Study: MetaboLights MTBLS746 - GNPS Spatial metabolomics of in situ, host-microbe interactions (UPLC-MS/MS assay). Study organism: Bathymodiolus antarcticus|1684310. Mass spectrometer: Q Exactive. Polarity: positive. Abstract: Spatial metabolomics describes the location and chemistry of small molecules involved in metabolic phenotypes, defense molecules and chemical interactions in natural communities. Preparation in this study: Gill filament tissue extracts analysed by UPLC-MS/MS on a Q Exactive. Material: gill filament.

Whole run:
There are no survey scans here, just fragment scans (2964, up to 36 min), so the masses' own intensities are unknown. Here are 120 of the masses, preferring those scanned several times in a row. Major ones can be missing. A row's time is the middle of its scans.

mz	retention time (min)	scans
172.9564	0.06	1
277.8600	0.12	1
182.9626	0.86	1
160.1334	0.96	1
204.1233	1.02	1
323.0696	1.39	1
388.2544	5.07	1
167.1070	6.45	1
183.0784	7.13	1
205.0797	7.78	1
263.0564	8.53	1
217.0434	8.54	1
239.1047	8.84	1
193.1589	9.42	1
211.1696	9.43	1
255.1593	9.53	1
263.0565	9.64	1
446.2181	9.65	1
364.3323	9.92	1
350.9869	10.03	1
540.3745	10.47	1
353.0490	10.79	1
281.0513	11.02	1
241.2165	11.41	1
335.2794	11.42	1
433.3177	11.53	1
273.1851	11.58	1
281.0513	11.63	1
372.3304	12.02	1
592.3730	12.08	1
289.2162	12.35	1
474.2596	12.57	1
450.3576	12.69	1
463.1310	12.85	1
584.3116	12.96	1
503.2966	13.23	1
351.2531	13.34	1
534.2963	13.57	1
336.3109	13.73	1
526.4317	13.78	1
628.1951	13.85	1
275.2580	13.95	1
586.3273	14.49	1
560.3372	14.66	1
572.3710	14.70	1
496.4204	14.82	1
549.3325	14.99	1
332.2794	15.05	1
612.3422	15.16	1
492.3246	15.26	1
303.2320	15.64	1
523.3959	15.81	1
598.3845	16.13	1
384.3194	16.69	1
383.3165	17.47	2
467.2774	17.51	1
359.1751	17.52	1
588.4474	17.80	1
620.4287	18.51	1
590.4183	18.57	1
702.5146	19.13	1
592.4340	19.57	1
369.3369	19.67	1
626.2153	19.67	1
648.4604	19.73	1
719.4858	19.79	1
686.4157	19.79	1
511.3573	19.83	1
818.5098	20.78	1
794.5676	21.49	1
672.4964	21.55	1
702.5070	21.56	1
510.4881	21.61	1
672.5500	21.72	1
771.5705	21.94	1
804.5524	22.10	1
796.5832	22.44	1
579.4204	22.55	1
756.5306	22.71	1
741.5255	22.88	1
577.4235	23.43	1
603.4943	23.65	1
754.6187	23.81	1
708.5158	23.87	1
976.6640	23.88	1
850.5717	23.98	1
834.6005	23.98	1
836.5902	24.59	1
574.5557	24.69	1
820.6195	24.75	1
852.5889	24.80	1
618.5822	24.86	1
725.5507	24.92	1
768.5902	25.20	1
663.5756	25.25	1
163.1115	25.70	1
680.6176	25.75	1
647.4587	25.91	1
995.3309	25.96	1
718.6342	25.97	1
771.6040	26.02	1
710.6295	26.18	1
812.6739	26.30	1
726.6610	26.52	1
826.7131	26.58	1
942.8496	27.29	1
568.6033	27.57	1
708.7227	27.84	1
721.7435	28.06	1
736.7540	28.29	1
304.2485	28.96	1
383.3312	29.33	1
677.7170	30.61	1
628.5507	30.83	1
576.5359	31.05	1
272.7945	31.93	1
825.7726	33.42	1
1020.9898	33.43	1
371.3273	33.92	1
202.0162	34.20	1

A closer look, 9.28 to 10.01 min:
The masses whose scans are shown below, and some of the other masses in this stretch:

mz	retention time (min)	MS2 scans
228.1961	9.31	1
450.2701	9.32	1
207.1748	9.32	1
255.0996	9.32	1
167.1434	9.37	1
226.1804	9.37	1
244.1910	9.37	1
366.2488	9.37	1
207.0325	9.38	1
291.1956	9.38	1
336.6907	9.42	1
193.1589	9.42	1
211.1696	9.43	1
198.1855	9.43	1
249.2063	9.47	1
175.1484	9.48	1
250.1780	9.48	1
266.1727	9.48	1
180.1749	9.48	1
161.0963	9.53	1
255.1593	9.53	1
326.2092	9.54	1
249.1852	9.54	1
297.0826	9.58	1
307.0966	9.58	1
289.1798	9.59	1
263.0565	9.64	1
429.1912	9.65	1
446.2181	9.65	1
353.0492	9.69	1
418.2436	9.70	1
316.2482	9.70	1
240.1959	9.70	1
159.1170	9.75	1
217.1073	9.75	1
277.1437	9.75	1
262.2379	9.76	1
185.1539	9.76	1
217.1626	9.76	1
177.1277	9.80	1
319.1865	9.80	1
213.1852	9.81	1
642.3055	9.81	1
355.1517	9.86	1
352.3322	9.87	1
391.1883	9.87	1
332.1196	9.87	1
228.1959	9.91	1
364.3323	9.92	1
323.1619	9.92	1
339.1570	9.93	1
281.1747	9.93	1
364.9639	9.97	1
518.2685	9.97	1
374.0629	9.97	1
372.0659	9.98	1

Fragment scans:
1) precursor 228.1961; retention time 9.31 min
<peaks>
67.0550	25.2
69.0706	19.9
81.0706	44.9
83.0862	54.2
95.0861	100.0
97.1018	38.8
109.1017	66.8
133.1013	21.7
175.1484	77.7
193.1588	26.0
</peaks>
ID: Composition C13H26NO2+; not identified further. (p = 1.00). Class: Fatty Acyls.
Annotated peaks:
67.0550 = C5H7+
69.0706 = C5H9+
81.0706 = C6H9+
83.0862 = C6H11+
95.0861 = C7H11+
97.1018 = C7H13+
109.1017 = C8H13+
133.1013 = C10H13+
175.1484 = C13H19+ loss of 2 H2O + NH3
193.1588 = C13H21O+ loss of H2O + NH3

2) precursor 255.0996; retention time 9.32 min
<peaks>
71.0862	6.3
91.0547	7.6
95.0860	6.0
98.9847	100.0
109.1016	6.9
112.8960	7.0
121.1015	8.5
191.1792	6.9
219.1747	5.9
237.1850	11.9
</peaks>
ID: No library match. Candidate ion formulas, none certain: C9H20O6P+, score 0.49. By mass alone: 121.1015 C9H13+, 109.1016 C8H13+, 95.0860 C7H11+, 91.0547 C7H7+, 71.0862 C5H11+.

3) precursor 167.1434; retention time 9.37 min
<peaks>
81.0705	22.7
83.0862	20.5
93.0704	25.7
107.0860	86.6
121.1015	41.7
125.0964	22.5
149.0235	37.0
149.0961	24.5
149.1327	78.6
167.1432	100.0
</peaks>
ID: Composition C11H19O+; not identified further. (p = 1.00).
Annotated peaks:
81.0705 = C6H9+ loss of C5H10O
83.0862 = C6H11+ loss of C5H8O
93.0704 = C7H9+ loss of C4H10O
107.0860 = C8H11+ loss of C3H8O
121.1015 = C9H13+ loss of C2H6O
125.0964 = C8H13O+ loss of C3H6
149.1327 = C11H17+ loss of H2O
167.1432 = C11H19O+ precursor

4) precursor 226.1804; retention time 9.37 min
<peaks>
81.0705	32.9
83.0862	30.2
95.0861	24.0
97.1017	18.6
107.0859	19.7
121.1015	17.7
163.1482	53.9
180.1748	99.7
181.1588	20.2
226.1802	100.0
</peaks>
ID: Composition C13H24NO2+; not identified further. (p = 1.00).
Annotated peaks:
81.0705 = C6H9+
83.0862 = C6H11+
95.0861 = C7H11+
97.1017 = C7H13+
107.0859 = C8H11+
121.1015 = C9H13+
163.1482 = C12H19+ loss of CH5NO2
180.1748 = C12H22N+ loss of CH2O2
181.1588 = C12H21O+ loss of CH3NO
226.1802 = C13H24NO2+ precursor

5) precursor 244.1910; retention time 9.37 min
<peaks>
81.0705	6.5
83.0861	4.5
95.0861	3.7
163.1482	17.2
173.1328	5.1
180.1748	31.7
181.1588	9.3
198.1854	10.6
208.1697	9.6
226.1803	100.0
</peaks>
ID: C13H26NO3+; most likely C13H25NO3 as [M+H]+. No structure assigned. (p = 0.99). Class: Fatty Acyls.
Ranked candidates for C13H25NO3 [M+H]+:
13-amino-13-oxotridecanoic acid, NC(=O)CCCCCCCCCCCC(=O)O (in silico) 21%
not listed 79%
Annotated peaks:
81.0705 = C6H9+
83.0861 = C6H11+
163.1482 = C12H19+
173.1328 = C13H17+
180.1748 = C12H22N+ loss of CH2O2 + H2O
181.1588 = C12H21O+ loss of CH5NO2
198.1854 = C12H24NO+ loss of CH2O2
208.1697 = C13H22NO+ loss of 2 H2O
226.1803 = C13H24NO2+ loss of H2O

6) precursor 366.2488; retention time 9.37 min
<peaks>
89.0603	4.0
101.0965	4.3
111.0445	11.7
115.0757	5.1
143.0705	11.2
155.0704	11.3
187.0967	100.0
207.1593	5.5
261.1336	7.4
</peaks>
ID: C17H36NO7+; most likely C17H32O7 as [M+NH4]+. No structure assigned. (p = 0.99).
Ranked candidates for C17H32O7 [M+NH4]+:
CCCCOCCOCCOCCOC(=O)CCCCC(=O)OC (in silico) 15%
not listed 85%
Annotated peaks:
89.0603 = C4H9O2+
101.0965 = C6H13O+
111.0445 = C6H7O2+
115.0757 = C6H11O2+
143.0705 = C7H11O3+
155.0704 = C8H11O3+
187.0967 = C9H15O4+
207.1593 = C10H23O4+

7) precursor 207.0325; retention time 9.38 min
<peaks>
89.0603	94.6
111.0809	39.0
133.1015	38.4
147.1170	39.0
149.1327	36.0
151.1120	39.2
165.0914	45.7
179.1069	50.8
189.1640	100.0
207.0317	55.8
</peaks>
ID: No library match. No formula scored well. By mass alone: 111.0809 C7H11O+, 89.0603 C4H9O2+.

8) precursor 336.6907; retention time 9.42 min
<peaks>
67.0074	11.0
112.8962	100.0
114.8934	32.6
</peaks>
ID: Reads as inorganic or metal-containing ion. (p = 0.65)

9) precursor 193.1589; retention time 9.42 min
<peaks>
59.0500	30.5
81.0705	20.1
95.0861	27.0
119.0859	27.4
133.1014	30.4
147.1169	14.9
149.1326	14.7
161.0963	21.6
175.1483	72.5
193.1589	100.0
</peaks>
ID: Composition C13H21O+; not identified further. (p = 0.99).
Annotated peaks:
59.0500 = C3H7O+
81.0705 = C6H9+
95.0861 = C7H11+ loss of C6H10O
119.0859 = C9H11+ loss of C4H10O
133.1014 = C10H13+ loss of C3H8O
147.1169 = C11H15+ loss of C2H6O
149.1326 = C11H17+ loss of C2H4O
175.1483 = C13H19+ loss of H2O
193.1589 = C13H21O+ precursor

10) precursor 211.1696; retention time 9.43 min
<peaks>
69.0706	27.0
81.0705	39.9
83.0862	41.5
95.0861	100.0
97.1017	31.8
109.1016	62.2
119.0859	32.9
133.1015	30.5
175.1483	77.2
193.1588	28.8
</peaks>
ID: Probably FA 13:1;O, C13H24O3, as [M+H-H2O]+. (p = 0.74).
Annotated peaks:
69.0706 = C5H9+
81.0705 = C6H9+
83.0862 = C6H11+
95.0861 = C7H11+
97.1017 = C7H13+
109.1016 = C8H13+
133.1015 = C10H13+
175.1483 = C13H19+ loss of 2 H2O
193.1588 = C13H21O+ loss of H2O

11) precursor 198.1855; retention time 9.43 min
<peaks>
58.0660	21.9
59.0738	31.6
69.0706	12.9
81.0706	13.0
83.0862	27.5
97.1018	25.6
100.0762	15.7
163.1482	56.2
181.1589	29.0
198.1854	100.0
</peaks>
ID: Composition C12H24NO+; not identified further. (p = 1.00).
Annotated peaks:
58.0660 = C3H8N+
69.0706 = C5H9+
81.0706 = C6H9+
83.0862 = C6H11+
97.1018 = C7H13+
100.0762 = C5H10NO+ loss of C7H14
163.1482 = C12H19+ loss of H2O + NH3
181.1589 = C12H21O+ loss of NH3
198.1854 = C12H24NO+ precursor

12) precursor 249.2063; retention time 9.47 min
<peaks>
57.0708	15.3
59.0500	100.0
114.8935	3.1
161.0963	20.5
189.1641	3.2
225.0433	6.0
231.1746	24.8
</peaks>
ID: C13H29O4+; most likely C13H28O4 as [M+H]+. No structure assigned. (p = 0.93). Class: Organooxygen compounds. This scan alone may not settle the call.
Ranked candidates for C13H28O4 [M+H]+:
Tri(propylene glycol) butyl ether, CCCCOCC(C)OCC(C)OCC(C)O 10%
2-[2-(2-butoxypropoxy)propoxy]propan-1-ol, CCCCOC(C)COC(C)COC(C)CO 3%
3-[3-(3-butoxypropoxy)propoxy]propan-1-ol, CCCCOCCCOCCCOCCCO 3%
not listed 84%
Annotated peaks:
57.0708 = C4H9+
59.0500 = C3H7O+

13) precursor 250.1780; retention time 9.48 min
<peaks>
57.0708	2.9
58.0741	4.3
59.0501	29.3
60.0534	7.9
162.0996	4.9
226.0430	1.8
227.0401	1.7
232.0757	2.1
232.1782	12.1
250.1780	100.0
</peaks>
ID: Composition C13H25NNaO2+; not identified further. Another ion of the same compound would help confirm this.

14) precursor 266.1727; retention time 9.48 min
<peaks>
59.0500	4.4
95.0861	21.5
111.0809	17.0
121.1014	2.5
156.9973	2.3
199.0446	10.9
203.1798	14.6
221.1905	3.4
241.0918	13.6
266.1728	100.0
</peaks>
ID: Composition C13H25NNaO3+; not identified further. Another ion of the same compound would help confirm this. (p = 0.95).
Annotated peaks:
59.0500 = C3H7O+
95.0861 = C7H11+
111.0809 = C7H11O+
121.1014 = C9H13+
266.1728 = C13H25NNaO3+ precursor

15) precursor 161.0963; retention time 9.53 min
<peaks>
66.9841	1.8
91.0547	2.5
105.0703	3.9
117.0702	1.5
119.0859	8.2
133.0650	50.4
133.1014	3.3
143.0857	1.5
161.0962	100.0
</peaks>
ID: Composition C11H13O+; not identified further. (p = 1.00).
Annotated peaks:
91.0547 = C7H7+ loss of C4H6O
105.0703 = C8H9+ loss of C3H4O
119.0859 = C9H11+ loss of C2H2O
133.0650 = C9H9O+ loss of C2H4
133.1014 = C10H13+ loss of CO
161.0962 = C11H13O+ precursor

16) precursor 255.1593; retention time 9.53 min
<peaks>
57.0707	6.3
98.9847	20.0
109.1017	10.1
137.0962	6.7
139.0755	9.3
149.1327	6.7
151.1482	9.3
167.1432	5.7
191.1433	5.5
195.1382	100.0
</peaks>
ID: Composition C14H23O4+; not identified further. (p = 0.99).
Annotated peaks:
57.0707 = C4H9+
109.1017 = C8H13+
137.0962 = C9H13O+
139.0755 = C8H11O2+
149.1327 = C11H17+
151.1482 = C11H19+
167.1432 = C11H19O+ loss of C3H4O3
191.1433 = C13H19O+ loss of CH2O2 + H2O
195.1382 = C12H19O2+ loss of C2H4O2

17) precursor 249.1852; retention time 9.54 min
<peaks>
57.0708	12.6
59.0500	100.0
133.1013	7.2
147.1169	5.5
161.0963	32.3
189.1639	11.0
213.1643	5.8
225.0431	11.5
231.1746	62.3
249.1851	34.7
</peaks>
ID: Composition C16H25O2+; not identified further. (p = 1.00).
Annotated peaks:
57.0708 = C4H9+
59.0500 = C3H7O+
133.1013 = C10H13+
147.1169 = C11H15+
161.0963 = C11H13O+ loss of C5H12O
189.1639 = C14H21+ loss of C2H4O2
213.1643 = C16H21+ loss of 2 H2O
231.1746 = C16H23O+ loss of H2O
249.1851 = C16H25O2+ precursor

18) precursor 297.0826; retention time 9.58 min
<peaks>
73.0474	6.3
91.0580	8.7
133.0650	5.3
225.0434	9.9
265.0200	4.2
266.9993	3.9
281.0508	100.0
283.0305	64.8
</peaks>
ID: Reads as iron adduct ion (FeC10H25O4S+). (p = 0.68)

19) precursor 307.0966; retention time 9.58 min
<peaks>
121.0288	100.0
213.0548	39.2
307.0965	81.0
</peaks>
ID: C19H15O4+; most likely C19H14O4 as [M+H]+. No structure assigned. (p = 0.97). Class: Benzene and substituted derivatives.
Ranked candidates for C19H14O4 [M+H]+:
O=C(c1ccc(O)cc1)c1ccc(O)cc1-c1ccc(O)cc1 15%
[4-(4-hydroxyphenoxy)phenyl]-(4-hydroxyphenyl)methanone, O=C(c1ccc(O)cc1)c1ccc(Oc2ccc(O)cc2)cc1 4%
not listed 81%
Annotated peaks:
121.0288 = C7H5O2+
213.0548 = C13H9O3+ loss of C6H6O
307.0965 = C19H15O4+ precursor

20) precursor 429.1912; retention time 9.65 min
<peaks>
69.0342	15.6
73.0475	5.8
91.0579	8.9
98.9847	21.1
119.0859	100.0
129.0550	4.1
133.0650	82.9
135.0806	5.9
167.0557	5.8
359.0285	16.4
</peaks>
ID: Composition C24H29O7+; not identified further. (p = 0.94).
Annotated peaks:
69.0342 = C4H5O+
119.0859 = C9H11+
129.0550 = C6H9O3+
133.0650 = C9H9O+
135.0806 = C9H11O+
167.0557 = C5H11O6+

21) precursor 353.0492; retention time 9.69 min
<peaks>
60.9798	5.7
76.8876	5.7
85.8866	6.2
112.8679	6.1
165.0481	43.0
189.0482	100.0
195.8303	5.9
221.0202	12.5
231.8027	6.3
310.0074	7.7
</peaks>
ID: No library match. Candidate ion formulas, none certain: C16H12ClF2N2O3+, score 0.16; C19H11ClFN2O2+, score 0.15.

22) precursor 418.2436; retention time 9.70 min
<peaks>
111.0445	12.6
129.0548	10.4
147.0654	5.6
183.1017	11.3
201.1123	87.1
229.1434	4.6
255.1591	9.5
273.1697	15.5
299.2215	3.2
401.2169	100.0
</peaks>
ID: Composition C20H36NO8+; not identified further. (p = 1.00). Class: Carboxylic acids and derivatives.
Annotated peaks:
111.0445 = C6H7O2+
129.0548 = C6H9O3+
147.0654 = C6H11O4+
183.1017 = C10H15O3+
201.1123 = C10H17O4+
229.1434 = C12H21O4+
255.1591 = C14H23O4+

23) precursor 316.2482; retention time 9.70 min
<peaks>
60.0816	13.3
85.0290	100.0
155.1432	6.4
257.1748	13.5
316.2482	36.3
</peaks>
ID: CAR 10:0, C17H33NO4, [M+H]+ (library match). (acylcarnitine).
Annotated peaks:
60.0816 = C3H10N+
85.0290 = C4H5O2+
155.1432 = C10H19O+
257.1748 = C14H25O4+ loss of C3H9N
316.2482 = C17H34NO4+ precursor

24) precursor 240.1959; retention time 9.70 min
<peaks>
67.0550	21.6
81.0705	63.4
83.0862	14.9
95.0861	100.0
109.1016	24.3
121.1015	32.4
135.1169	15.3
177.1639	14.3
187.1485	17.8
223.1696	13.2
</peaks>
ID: Composition C14H26NO2+; not identified further. (p = 0.99).
Annotated peaks:
67.0550 = C5H7+
81.0705 = C6H9+
83.0862 = C6H11+
95.0861 = C7H11+
109.1016 = C8H13+
121.1015 = C9H13+
135.1169 = C10H15+
177.1639 = C13H21+ loss of CH5NO2
187.1485 = C14H19+ loss of 2 H2O + NH3
223.1696 = C14H23O2+ loss of NH3

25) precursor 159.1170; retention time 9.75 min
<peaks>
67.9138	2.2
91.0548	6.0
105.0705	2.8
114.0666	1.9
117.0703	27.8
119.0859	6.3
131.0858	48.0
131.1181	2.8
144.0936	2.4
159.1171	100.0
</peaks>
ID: Composition C12H15+; not identified further. (p = 1.00).
Annotated peaks:
91.0548 = C7H7+ loss of C5H8
105.0705 = C8H9+ loss of C4H6
117.0703 = C9H9+ loss of C3H6
119.0859 = C9H11+ loss of C3H4
131.0858 = C10H11+ loss of C2H4
159.1171 = C12H15+ precursor

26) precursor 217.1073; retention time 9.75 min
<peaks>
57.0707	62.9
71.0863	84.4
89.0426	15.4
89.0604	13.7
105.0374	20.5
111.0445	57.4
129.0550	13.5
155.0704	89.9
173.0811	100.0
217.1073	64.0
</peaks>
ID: Best ion formula, uncertain: C10H17O5+. (p = 0.82).
Annotated peaks:
57.0707 = C4H9+
71.0863 = C5H11+
89.0604 = C4H9O2+
111.0445 = C6H7O2+
129.0550 = C6H9O3+ loss of C4H8O2
155.0704 = C8H11O3+ loss of C2H6O2
173.0811 = C8H13O4+ loss of C2H4O
217.1073 = C10H17O5+ precursor

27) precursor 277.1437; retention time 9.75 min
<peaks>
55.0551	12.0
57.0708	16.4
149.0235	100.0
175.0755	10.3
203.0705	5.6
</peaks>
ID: C16H21O4+; most likely C16H20O4 as [M+H]+. No structure assigned. (p = 0.72). Class: Benzene and substituted derivatives.
Ranked candidates for C16H20O4 [M+H]+:
Phthalic acid, isobutyl 2-methylallyl ester, C=C(C)COC(=O)c1ccccc1C(=O)OCC(C)C 9%
C=C(C)COC(=O)c1ccccc1C(=O)OCCCC (in silico) 4%
not listed 87%
Annotated peaks:
55.0551 = C4H7+
57.0708 = C4H9+
149.0235 = C8H5O3+
175.0755 = C11H11O2+
203.0705 = C12H11O3+ loss of C4H10O

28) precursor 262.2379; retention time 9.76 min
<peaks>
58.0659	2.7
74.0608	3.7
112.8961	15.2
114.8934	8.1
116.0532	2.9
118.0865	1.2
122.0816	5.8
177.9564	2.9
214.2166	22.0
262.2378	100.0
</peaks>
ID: C14H32NO3+; most likely C14H31NO3 as [M+H]+. No structure assigned. (p = 0.82).
Annotated peaks:
58.0659 = C3H8N+
74.0608 = C3H8NO+
118.0865 = C5H12NO2+
122.0816 = C4H12NO3+
214.2166 = C13H28NO+ loss of CH4O2
262.2378 = C14H32NO3+ precursor

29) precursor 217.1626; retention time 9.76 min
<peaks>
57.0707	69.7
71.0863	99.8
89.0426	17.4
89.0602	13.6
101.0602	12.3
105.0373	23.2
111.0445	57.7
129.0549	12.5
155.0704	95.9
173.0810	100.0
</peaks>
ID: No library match. No formula scored well. By mass alone: 71.0863 C5H11+.

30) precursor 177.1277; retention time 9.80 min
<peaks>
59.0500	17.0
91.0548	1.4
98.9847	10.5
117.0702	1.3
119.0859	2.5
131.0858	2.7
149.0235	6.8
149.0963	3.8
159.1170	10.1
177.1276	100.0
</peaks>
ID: Composition C12H17O+; not identified further. (p = 0.98).
Annotated peaks:
59.0500 = C3H7O+
91.0548 = C7H7+ loss of C5H10O
117.0702 = C9H9+ loss of C3H8O
119.0859 = C9H11+ loss of C3H6O
131.0858 = C10H11+ loss of C2H6O
149.0963 = C10H13O+ loss of C2H4
159.1170 = C12H15+ loss of H2O
177.1276 = C12H17O+ precursor

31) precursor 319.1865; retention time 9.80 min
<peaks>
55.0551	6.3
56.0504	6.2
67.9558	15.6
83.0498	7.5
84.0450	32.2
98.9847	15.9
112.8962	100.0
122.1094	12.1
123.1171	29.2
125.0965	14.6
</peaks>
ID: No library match. No formula scored well. By mass alone: 125.0965 C8H13O+, 123.1171 C9H15+, 84.0450 C4H6NO+, 83.0498 C5H7O+.

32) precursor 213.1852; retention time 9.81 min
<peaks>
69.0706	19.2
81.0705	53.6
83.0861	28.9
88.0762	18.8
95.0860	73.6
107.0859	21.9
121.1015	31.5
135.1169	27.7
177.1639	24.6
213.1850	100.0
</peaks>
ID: Composition C13H25O2+; not identified further. (p = 1.00).
Annotated peaks:
69.0706 = C5H9+
81.0705 = C6H9+
83.0861 = C6H11+
95.0860 = C7H11+
107.0859 = C8H11+
135.1169 = C10H15+
177.1639 = C13H21+ loss of 2 H2O
213.1850 = C13H25O2+ precursor

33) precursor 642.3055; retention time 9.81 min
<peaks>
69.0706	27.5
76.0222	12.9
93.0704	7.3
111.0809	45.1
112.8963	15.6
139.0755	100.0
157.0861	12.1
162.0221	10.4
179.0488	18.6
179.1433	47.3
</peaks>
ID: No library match. Candidate ion formulas, none certain: C30H48N3O10S+, score 0.17. By mass alone: 157.0861 C8H13O3+, 111.0809 C7H11O+, 93.0704 C7H9+, 69.0706 C5H9+.

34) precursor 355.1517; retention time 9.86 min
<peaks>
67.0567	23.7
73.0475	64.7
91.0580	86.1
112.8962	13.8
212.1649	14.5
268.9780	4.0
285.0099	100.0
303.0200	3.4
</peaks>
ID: Reads as siloxane background ion. (p = 0.95)

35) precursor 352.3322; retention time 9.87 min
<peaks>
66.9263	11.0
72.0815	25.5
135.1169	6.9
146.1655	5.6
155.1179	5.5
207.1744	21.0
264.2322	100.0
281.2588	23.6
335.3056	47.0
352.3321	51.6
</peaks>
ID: C21H42N3O+; most likely C21H41N3O as [M+H]+. No structure assigned. (p = 0.95).
Annotated peaks:
72.0815 = C4H10N+
135.1169 = C10H15+
146.1655 = C7H20N3+
155.1179 = C8H15N2O+
207.1744 = C14H23O+
264.2322 = C17H30NO+ loss of C4H12N2
281.2588 = C17H33N2O+ loss of C4H9N
352.3321 = C21H42N3O+ precursor

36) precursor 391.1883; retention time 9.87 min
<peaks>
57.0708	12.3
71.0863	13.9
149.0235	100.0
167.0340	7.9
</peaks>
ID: Best ion formula, uncertain: C20H32KO5+. Another ion of the same compound would help confirm this. (p = 0.66).
Annotated peaks:
57.0708 = C4H9+
71.0863 = C5H11+
149.0235 = C8H5O3+
167.0340 = C8H7O4+

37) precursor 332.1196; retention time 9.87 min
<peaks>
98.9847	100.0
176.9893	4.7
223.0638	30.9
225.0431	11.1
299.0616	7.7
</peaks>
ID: Reads as siloxane background ion. (p = 0.95)

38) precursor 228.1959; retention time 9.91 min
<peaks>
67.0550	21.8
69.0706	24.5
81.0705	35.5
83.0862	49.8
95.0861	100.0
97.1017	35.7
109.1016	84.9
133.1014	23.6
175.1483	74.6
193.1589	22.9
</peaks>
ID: Composition C13H26NO2+; not identified further. (p = 1.00). Class: Fatty Acyls.
Annotated peaks:
67.0550 = C5H7+
69.0706 = C5H9+
81.0705 = C6H9+
83.0862 = C6H11+
95.0861 = C7H11+
97.1017 = C7H13+
109.1016 = C8H13+
133.1014 = C10H13+
175.1483 = C13H19+ loss of 2 H2O + NH3
193.1589 = C13H21O+ loss of H2O + NH3

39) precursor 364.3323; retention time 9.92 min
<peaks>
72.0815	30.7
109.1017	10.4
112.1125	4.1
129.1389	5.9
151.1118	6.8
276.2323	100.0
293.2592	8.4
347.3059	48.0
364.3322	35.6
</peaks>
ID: C22H42N3O+; most likely C22H41N3O as [M+H]+. No structure assigned. (p = 0.95).
Ranked candidates for C22H41N3O [M+H]+:
CC(C)=CCCC(C)=CCCC(C)=CC(=O)NCCCNCCCCN (in silico) 10%
CC(C)=CCCC(C)=CCCC(C)=CC(=O)NCCCCNCCCN (in silico) 4%
not listed 86%
Annotated peaks:
72.0815 = C4H10N+
109.1017 = C8H13+
112.1125 = C7H14N+
129.1389 = C7H17N2+
151.1118 = C10H15O+
276.2323 = C18H30NO+ loss of C4H12N2
293.2592 = C18H33N2O+ loss of C4H9N
347.3059 = C22H39N2O+ loss of NH3
364.3322 = C22H42N3O+ precursor

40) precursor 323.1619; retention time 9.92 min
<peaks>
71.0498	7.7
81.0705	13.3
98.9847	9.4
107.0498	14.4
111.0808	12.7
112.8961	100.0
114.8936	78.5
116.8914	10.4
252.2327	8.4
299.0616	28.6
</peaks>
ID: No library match. No formula scored well. By mass alone: 111.0808 C7H11O+, 107.0498 C7H7O+, 81.0705 C6H9+, 71.0498 C4H7O+.

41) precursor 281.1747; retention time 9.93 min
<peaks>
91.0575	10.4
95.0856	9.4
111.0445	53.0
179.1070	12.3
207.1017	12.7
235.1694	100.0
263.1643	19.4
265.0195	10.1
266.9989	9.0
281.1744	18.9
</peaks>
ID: Composition C16H25O4+; not identified further. (p = 0.96).
Annotated peaks:
95.0856 = C7H11+
111.0445 = C6H7O2+
179.1070 = C11H15O2+
207.1017 = C12H15O3+ loss of C4H10O
235.1694 = C15H23O2+ loss of CH2O2
263.1643 = C16H23O3+ loss of H2O
281.1744 = C16H25O4+ precursor

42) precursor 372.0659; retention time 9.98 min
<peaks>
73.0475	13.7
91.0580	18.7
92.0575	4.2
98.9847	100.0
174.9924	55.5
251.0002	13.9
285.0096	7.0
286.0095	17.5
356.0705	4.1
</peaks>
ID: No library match. No formula scored well.

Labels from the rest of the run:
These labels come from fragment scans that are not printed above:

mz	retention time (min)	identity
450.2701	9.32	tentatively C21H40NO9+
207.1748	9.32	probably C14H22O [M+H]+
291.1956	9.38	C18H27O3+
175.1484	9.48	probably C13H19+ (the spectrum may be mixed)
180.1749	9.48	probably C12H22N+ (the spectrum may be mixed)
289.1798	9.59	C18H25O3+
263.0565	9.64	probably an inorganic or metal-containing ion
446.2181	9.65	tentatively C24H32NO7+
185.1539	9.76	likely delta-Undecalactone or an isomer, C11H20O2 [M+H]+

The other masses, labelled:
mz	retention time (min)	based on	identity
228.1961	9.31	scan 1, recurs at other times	C13H26NO2+ (perhaps background, or a peak's tail)
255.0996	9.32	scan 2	unassigned
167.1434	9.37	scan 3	C11H19O+
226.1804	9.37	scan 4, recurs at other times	C13H24NO2+ (perhaps background, or a peak's tail)
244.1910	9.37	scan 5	probably C13H25NO3 [M+H]+
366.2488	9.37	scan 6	probably C17H32O7 [M+NH4]+
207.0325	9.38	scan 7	unassigned
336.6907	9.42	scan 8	probably an inorganic or metal-containing ion
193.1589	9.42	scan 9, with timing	probably [M+H-2H2O]+ of the molecule that gives 211.1696 (likely FA 13:1;O)
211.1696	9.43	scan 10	likely FA 13:1;O, C13H24O3 [M+H-H2O]+
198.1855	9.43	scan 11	C12H24NO+
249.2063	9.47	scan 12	probably C13H28O4 [M+H]+
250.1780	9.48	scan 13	probably C13H25NNaO2+
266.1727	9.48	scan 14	probably C13H25NNaO3+
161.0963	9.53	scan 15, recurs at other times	C11H13O+ (perhaps background, or a peak's tail)
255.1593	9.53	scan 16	C14H23O4+
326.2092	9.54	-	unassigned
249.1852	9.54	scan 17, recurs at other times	C16H25O2+ (perhaps background, or a peak's tail)
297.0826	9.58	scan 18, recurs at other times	probably an iron adduct ion (perhaps background, or a peak's tail)
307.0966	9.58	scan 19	probably C19H14O4 [M+H]+
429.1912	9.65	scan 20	C24H29O7+
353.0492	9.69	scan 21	unassigned
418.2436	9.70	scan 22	C20H36NO8+
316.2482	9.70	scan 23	putatively CAR 10:0, C17H33NO4 [M+H]+
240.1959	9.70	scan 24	C14H26NO2+
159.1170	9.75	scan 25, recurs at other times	C12H15+ (perhaps background, or a peak's tail)
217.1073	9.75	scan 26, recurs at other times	tentatively C10H17O5+ (perhaps background, or a peak's tail)
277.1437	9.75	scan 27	probably C16H20O4 [M+H]+
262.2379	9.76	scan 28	probably C14H31NO3 [M+H]+
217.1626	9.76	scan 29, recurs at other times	unassigned (perhaps background, or a peak's tail)
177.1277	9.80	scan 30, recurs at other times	C12H17O+ (perhaps background, or a peak's tail)
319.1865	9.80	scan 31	unassigned
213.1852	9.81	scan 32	C13H25O2+
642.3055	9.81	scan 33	unassigned
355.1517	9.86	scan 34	probably a siloxane background ion
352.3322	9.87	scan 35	probably C21H41N3O [M+H]+
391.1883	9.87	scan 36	tentatively C20H32KO5+
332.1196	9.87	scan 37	probably a siloxane background ion
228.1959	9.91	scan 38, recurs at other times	C13H26NO2+ (perhaps background, or a peak's tail)
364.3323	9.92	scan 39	probably C22H41N3O [M+H]+
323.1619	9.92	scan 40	unassigned
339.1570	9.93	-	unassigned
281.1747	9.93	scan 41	C16H25O4+
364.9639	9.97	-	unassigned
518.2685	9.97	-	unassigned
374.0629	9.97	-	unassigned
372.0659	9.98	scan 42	unassigned

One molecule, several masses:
- At 9.43 min, 2 masses probably come from one molecule, likely FA 13:1;O (C13H24O3): 211.1696 [M+H-H2O]+ and 193.1589 [M+H-2H2O]+.